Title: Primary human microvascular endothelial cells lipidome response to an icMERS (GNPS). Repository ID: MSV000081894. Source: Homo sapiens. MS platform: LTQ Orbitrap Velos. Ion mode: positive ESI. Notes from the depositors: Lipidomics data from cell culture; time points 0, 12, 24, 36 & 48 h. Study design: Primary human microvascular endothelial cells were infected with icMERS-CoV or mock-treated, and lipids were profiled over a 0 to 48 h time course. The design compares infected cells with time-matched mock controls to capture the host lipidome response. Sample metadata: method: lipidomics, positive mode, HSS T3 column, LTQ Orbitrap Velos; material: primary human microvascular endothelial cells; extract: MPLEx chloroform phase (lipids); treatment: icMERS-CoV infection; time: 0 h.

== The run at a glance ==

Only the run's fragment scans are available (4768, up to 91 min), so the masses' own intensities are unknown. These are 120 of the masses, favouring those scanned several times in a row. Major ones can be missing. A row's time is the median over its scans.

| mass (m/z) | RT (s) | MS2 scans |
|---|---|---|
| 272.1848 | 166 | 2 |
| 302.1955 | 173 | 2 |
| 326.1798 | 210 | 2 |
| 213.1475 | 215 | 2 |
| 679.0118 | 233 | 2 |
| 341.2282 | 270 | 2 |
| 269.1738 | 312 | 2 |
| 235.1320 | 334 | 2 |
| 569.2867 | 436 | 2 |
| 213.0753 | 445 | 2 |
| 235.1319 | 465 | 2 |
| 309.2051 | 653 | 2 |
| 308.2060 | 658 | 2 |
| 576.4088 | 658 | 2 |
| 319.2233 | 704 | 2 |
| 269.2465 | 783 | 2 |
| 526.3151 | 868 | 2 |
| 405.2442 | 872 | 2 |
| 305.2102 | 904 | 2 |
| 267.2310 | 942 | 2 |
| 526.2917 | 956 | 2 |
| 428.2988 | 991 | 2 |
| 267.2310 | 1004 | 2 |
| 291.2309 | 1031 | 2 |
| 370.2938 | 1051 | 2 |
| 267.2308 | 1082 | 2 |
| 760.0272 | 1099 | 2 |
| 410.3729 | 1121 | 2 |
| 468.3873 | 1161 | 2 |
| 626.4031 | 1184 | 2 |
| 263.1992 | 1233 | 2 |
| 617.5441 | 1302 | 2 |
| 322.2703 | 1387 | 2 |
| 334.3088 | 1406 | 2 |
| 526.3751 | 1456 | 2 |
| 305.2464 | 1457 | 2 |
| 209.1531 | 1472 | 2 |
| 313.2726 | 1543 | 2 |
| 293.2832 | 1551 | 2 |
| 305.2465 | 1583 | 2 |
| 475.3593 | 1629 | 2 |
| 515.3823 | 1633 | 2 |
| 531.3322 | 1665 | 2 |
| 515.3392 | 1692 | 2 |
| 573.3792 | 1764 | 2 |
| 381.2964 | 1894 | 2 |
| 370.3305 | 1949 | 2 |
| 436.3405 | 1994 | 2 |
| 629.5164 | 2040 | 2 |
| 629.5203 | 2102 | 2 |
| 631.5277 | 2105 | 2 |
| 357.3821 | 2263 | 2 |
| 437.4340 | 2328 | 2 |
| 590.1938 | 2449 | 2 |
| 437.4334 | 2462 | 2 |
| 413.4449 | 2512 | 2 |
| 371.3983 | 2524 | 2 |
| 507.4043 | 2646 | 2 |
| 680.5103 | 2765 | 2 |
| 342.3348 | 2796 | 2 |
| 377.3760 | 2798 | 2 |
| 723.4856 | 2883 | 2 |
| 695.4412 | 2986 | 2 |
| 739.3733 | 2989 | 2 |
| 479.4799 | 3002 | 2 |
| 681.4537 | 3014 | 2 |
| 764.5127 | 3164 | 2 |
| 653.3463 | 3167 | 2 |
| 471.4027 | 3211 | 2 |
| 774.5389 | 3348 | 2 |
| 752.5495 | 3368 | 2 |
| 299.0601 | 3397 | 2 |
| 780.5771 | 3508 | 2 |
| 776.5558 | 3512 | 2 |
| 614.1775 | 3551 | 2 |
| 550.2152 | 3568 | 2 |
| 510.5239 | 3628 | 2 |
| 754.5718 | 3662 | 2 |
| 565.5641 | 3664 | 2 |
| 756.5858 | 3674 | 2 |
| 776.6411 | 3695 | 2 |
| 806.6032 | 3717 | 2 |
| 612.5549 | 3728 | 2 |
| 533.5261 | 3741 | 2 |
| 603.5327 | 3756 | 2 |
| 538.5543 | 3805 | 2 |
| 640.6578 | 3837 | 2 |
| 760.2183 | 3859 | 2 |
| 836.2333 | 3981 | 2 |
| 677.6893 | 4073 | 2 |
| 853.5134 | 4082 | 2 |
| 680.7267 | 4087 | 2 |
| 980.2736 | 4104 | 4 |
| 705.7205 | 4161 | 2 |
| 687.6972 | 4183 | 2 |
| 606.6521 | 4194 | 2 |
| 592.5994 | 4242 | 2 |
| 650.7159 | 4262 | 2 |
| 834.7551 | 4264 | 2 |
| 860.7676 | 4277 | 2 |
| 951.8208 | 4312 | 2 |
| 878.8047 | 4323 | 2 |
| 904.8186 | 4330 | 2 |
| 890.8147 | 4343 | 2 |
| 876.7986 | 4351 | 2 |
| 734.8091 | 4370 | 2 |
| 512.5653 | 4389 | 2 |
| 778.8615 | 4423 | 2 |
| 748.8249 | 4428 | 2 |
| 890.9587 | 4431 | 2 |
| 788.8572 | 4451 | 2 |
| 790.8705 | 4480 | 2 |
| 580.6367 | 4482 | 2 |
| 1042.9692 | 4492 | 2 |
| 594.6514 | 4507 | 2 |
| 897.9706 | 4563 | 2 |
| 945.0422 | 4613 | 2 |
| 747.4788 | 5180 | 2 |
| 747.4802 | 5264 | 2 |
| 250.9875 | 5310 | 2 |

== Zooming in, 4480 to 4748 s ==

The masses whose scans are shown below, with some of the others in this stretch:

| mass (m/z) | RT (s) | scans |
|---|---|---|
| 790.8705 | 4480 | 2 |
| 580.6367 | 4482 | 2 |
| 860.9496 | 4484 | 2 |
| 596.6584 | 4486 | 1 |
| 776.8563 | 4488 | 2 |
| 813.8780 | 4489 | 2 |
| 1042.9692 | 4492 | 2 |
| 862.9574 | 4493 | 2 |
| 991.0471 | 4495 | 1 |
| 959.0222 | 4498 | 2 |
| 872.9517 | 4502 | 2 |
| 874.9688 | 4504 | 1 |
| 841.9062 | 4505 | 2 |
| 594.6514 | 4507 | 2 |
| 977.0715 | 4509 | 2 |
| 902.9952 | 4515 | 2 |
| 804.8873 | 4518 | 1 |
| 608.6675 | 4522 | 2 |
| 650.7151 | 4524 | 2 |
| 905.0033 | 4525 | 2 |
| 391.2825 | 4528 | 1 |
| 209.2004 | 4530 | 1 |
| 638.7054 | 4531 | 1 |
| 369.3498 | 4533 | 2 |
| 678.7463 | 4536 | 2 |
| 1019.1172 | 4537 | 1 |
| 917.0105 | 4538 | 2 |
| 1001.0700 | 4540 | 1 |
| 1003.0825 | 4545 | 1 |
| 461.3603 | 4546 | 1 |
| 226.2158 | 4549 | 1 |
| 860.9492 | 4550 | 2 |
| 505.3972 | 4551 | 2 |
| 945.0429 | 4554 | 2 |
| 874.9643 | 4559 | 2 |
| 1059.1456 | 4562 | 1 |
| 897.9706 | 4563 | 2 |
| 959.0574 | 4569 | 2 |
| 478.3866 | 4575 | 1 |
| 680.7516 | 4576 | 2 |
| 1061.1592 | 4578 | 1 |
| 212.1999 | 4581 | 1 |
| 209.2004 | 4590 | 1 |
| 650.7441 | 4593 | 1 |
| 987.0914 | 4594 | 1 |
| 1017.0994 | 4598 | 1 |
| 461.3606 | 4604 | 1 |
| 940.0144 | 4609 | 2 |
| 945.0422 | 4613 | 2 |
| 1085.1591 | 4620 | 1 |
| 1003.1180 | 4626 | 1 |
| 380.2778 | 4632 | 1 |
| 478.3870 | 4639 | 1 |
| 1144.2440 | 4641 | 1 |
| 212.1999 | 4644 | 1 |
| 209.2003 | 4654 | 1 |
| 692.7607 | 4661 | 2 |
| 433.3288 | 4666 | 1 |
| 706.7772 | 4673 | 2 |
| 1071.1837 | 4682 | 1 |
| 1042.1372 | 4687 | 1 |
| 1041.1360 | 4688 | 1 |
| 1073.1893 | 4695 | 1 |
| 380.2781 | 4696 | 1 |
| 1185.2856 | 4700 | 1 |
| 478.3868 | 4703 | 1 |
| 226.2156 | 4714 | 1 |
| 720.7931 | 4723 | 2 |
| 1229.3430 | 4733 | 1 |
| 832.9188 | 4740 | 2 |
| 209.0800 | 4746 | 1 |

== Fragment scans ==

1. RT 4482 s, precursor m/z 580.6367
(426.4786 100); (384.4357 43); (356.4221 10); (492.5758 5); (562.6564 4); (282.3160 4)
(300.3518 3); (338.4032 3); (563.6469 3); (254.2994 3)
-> Composition C39H82NO+; not identified further. This scan alone may not settle the call.

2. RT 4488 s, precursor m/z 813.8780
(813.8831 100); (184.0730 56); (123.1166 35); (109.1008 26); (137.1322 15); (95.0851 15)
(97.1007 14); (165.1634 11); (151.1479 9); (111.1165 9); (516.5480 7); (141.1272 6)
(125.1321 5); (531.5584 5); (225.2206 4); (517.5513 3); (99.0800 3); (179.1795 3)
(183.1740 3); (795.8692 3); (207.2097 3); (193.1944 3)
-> Low-mass fragments fit 165.1634 C12H21+, 151.1479 C11H19+, 141.1272 C9H17O+, 137.1322 C10H17+, 125.1321 C9H17+, 123.1166 C9H15+, 111.1165 C8H15+, 109.1008 C8H13+, 99.0800 C6H11O+, 97.1007 C7H13+, 95.0851 C7H11+.

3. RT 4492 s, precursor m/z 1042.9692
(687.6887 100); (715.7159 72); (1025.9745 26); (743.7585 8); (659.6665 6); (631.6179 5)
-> Ion formula probably C67H128NO6+.
Peak formulas, by exact mass:
  659.6665 = C45H87O2+

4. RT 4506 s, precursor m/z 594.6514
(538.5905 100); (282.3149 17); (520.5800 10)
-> Ion formula probably C40H84NO+. Likely class: Organonitrogen compounds.
Peak formulas, by exact mass:
  282.3149 = C19H40N+
  520.5800 = C36H74N+ (loss of C4H10O)
  538.5905 = C36H76NO+ (loss of C4H8)
Possible structures for C40H83NO [M+H]+ (probability):
  CCCCCCCCCCCCCCCCCC[N+]([O-])(CCCCCCCCCCCCCCCCCC)C(C)(C)C (in silico) (5%)
  N-butyl-N-octadecyloctadecan-1-amine oxide, CCCCCCCCCCCCCCCCCC[N+]([O-])(CCCC)CCCCCCCCCCCCCCCCCC (5%)
  other (90%)

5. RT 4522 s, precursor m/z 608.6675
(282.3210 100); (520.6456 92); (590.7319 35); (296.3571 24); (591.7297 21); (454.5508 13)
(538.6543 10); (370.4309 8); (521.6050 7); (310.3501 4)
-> Composition C41H86NO+; not identified further. This scan alone may not settle the call.

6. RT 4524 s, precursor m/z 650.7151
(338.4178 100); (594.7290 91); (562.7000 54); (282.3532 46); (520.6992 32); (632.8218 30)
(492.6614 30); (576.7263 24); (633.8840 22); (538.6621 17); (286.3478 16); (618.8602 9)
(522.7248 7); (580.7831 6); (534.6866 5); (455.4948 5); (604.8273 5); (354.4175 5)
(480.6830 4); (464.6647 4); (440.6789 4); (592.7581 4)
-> Reads as inorganic or metal-containing ion.

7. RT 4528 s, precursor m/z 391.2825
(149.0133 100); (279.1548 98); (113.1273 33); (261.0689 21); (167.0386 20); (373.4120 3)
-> C24H39O4+; most likely C24H38O4 as [M+H]+. No structure assigned. Some main peaks are unassigned, so the spectrum may be mixed.

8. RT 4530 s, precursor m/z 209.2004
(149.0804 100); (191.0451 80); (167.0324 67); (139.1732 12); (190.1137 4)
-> Composition C13H25N2+; not identified further. This scan alone may not settle the call. Some main peaks are unassigned, so the spectrum may be mixed.

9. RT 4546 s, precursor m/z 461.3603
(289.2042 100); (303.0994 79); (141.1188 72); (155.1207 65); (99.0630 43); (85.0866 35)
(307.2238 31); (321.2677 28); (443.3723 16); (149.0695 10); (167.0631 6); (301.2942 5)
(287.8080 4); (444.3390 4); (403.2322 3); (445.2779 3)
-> Composition C29H49O4+; not identified further. This scan alone may not settle the call. Some main peaks are unassigned, so the spectrum may be mixed.

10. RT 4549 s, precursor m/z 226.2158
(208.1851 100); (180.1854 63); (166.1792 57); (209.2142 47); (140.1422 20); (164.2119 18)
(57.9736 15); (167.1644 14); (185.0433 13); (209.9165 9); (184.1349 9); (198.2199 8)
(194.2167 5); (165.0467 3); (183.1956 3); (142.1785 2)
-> Ion formula probably C14H28NO+. This scan alone may not settle the call.

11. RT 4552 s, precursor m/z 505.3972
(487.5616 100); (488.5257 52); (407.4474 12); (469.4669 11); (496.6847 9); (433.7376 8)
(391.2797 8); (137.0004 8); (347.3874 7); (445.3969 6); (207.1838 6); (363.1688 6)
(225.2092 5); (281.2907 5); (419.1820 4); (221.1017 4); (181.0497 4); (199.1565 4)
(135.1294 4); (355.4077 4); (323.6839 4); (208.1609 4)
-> Ion formula probably C30H53N2O4+. This scan alone may not settle the call.

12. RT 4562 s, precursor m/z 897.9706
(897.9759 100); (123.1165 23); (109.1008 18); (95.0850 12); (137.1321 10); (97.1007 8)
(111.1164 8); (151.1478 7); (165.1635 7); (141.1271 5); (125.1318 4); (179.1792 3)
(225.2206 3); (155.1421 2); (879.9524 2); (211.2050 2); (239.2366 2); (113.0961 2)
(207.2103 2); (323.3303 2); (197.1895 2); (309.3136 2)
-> Low-mass fragments fit 165.1635 C12H21+, 151.1478 C11H19+, 141.1271 C9H17O+, 137.1321 C10H17+, 125.1318 C9H17+, 123.1165 C9H15+, 113.0961 C7H13O+, 111.1164 C8H15+, 109.1008 C8H13+, 97.1007 C7H13+, 95.0850 C7H11+.

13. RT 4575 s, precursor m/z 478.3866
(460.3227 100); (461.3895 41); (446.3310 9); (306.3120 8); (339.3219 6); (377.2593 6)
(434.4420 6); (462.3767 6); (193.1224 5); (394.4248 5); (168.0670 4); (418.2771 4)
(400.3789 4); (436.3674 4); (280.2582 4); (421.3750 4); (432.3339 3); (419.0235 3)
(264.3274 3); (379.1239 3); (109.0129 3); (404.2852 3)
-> Ion formula probably C29H52NO4+.

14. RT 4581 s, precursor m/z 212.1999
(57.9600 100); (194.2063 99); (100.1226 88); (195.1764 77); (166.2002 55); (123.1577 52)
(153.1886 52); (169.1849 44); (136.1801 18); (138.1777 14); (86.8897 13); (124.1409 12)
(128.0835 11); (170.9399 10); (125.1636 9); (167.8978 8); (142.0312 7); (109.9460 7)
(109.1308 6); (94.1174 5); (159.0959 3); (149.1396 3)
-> Ion formula probably C13H26NO+. Some main peaks are unassigned, so the spectrum may be mixed.

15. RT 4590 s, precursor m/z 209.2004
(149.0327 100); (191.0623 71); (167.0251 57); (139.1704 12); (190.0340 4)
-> Composition C13H25N2+; not identified further. This scan alone may not settle the call. Some main peaks are unassigned, so the spectrum may be mixed.

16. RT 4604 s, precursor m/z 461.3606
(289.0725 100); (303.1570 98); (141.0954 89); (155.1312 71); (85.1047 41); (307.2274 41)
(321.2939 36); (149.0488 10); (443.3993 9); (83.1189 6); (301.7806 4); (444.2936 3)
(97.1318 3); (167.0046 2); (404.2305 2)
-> Ion formula probably C29H49O4+. Another ion of the same compound would help confirm this. Some main peaks are unassigned, so the spectrum may be mixed.

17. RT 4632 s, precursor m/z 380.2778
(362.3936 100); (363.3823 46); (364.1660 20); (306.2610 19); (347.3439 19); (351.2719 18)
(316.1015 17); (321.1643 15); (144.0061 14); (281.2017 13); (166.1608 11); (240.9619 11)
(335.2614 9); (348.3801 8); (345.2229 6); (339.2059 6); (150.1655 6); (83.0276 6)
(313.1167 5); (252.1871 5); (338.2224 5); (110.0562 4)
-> Ion formula probably C22H38NO4+. This scan alone may not settle the call.

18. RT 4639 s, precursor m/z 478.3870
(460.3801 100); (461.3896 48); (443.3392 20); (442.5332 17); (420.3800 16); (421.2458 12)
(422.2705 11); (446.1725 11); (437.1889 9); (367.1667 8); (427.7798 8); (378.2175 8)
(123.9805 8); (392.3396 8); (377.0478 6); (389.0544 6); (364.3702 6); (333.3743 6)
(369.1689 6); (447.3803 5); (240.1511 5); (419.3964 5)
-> Ion formula probably C29H52NO4+.

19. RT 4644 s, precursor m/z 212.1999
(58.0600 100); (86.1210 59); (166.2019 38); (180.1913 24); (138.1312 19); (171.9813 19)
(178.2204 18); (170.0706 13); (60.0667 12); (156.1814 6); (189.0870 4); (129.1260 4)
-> Ion formula probably C13H26NO+. This scan alone may not settle the call.

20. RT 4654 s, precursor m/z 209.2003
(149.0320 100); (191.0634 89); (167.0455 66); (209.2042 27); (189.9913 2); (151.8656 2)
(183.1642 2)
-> Composition C13H25N2+; not identified further. This scan alone may not settle the call. Some main peaks are unassigned, so the spectrum may be mixed.

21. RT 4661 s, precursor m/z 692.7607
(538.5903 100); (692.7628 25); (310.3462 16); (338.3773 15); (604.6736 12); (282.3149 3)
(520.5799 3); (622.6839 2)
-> Reads as inorganic or metal-containing ion. This scan alone may not settle the call.

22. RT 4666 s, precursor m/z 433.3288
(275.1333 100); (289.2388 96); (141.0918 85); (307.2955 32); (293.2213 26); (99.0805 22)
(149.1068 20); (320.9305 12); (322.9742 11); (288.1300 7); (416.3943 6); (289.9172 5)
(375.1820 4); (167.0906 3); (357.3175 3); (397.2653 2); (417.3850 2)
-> Ion formula probably C27H45O4+. This scan alone may not settle the call.

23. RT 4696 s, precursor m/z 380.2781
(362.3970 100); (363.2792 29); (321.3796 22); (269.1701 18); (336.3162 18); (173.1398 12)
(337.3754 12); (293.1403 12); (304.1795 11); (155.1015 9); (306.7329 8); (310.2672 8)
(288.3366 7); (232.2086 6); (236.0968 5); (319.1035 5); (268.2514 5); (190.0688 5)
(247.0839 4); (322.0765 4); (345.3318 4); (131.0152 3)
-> Ion formula probably C22H38NO4+. This scan alone may not settle the call.

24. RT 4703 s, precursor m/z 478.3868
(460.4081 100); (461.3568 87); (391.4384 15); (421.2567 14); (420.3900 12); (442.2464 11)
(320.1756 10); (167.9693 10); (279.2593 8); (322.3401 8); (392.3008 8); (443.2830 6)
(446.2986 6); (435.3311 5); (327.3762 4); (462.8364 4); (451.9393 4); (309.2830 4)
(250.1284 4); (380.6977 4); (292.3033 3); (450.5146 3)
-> Ion formula probably C29H52NO4+.

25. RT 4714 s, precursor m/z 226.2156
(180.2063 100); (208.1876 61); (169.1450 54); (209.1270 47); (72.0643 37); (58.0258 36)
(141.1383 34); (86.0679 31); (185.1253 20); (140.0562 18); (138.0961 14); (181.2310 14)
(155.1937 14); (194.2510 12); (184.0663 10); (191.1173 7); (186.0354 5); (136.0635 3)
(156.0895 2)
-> Ion formula probably C14H28NO+. This scan alone may not settle the call.

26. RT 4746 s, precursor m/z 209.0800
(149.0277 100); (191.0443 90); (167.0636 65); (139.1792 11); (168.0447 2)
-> Ion formula probably C11H13O4+. Some main peaks are unassigned, so the spectrum may be mixed.

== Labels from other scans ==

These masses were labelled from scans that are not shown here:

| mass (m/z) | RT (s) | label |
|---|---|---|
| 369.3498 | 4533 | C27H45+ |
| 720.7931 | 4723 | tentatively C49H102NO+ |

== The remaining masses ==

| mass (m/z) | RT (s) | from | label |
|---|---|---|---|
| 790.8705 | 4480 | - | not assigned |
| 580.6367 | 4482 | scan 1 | probably C39H82NO+ |
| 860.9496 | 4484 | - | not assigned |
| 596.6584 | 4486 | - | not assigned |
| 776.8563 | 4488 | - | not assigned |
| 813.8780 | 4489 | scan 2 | not assigned |
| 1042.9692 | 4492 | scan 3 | tentatively C67H128NO6+ |
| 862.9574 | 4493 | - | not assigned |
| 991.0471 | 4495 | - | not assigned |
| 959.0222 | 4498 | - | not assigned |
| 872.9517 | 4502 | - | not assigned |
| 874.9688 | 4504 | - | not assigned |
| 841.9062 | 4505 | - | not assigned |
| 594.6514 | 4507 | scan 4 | tentatively C40H84NO+ |
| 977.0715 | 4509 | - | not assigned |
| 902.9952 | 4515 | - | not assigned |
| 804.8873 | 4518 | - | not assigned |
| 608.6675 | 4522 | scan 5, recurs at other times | probably C41H86NO+ (perhaps background, or a peak's tail) |
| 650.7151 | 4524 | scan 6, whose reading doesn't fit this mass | not assigned |
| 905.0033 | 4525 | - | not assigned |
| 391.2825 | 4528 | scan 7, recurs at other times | probably C24H38O4 [M+H]+ (the spectrum may be mixed) (perhaps background, or a peak's tail) |
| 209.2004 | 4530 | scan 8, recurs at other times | probably C13H25N2+ (the spectrum may be mixed) (perhaps background, or a peak's tail) |
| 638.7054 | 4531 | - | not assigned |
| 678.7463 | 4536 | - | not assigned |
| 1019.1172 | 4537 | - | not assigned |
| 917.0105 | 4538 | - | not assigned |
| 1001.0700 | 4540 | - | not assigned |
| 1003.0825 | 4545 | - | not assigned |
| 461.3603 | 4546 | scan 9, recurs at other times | probably C29H49O4+ (the spectrum may be mixed) (perhaps background, or a peak's tail) |
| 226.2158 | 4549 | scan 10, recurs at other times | tentatively C14H28NO+ (perhaps background, or a peak's tail) |
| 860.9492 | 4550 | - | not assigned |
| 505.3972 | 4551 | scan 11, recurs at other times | tentatively C30H53N2O4+ (perhaps background, or a peak's tail) |
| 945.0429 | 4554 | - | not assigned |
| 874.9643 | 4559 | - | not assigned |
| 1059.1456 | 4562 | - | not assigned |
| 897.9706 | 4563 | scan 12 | not assigned |
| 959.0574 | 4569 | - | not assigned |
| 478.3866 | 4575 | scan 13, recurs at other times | tentatively C29H52NO4+ (perhaps background, or a peak's tail) |
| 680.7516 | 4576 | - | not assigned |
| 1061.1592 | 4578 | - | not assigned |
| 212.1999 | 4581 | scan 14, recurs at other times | tentatively C13H26NO+ (the spectrum may be mixed) (perhaps background, or a peak's tail) |
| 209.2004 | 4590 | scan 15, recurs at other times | probably C13H25N2+ (the spectrum may be mixed) (perhaps background, or a peak's tail) |
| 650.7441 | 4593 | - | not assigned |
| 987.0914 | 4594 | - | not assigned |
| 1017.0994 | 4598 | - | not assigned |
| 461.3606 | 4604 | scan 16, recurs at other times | tentatively C29H49O4+ (the spectrum may be mixed) (perhaps background, or a peak's tail) |
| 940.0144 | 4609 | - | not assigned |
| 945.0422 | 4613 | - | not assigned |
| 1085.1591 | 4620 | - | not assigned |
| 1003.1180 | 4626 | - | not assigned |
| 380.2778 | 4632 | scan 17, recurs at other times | tentatively C22H38NO4+ (perhaps background, or a peak's tail) |
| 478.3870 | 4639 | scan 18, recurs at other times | tentatively C29H52NO4+ (perhaps background, or a peak's tail) |
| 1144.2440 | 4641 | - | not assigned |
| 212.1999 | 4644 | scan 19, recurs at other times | tentatively C13H26NO+ (perhaps background, or a peak's tail) |
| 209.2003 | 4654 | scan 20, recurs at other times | probably C13H25N2+ (the spectrum may be mixed) (perhaps background, or a peak's tail) |
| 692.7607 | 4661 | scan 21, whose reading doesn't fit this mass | not assigned |
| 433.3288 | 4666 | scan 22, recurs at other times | tentatively C27H45O4+ (perhaps background, or a peak's tail) |
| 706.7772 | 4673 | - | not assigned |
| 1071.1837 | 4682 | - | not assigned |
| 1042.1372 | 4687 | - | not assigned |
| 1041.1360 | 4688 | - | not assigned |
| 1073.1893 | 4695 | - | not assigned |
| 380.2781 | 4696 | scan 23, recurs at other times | tentatively C22H38NO4+ (perhaps background, or a peak's tail) |
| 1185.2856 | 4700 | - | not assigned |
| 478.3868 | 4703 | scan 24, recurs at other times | tentatively C29H52NO4+ (perhaps background, or a peak's tail) |
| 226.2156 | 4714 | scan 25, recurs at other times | tentatively C14H28NO+ (perhaps background, or a peak's tail) |
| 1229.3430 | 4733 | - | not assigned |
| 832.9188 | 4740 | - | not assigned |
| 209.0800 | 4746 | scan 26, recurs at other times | tentatively C11H13O4+ (the spectrum may be mixed) (perhaps background, or a peak's tail) |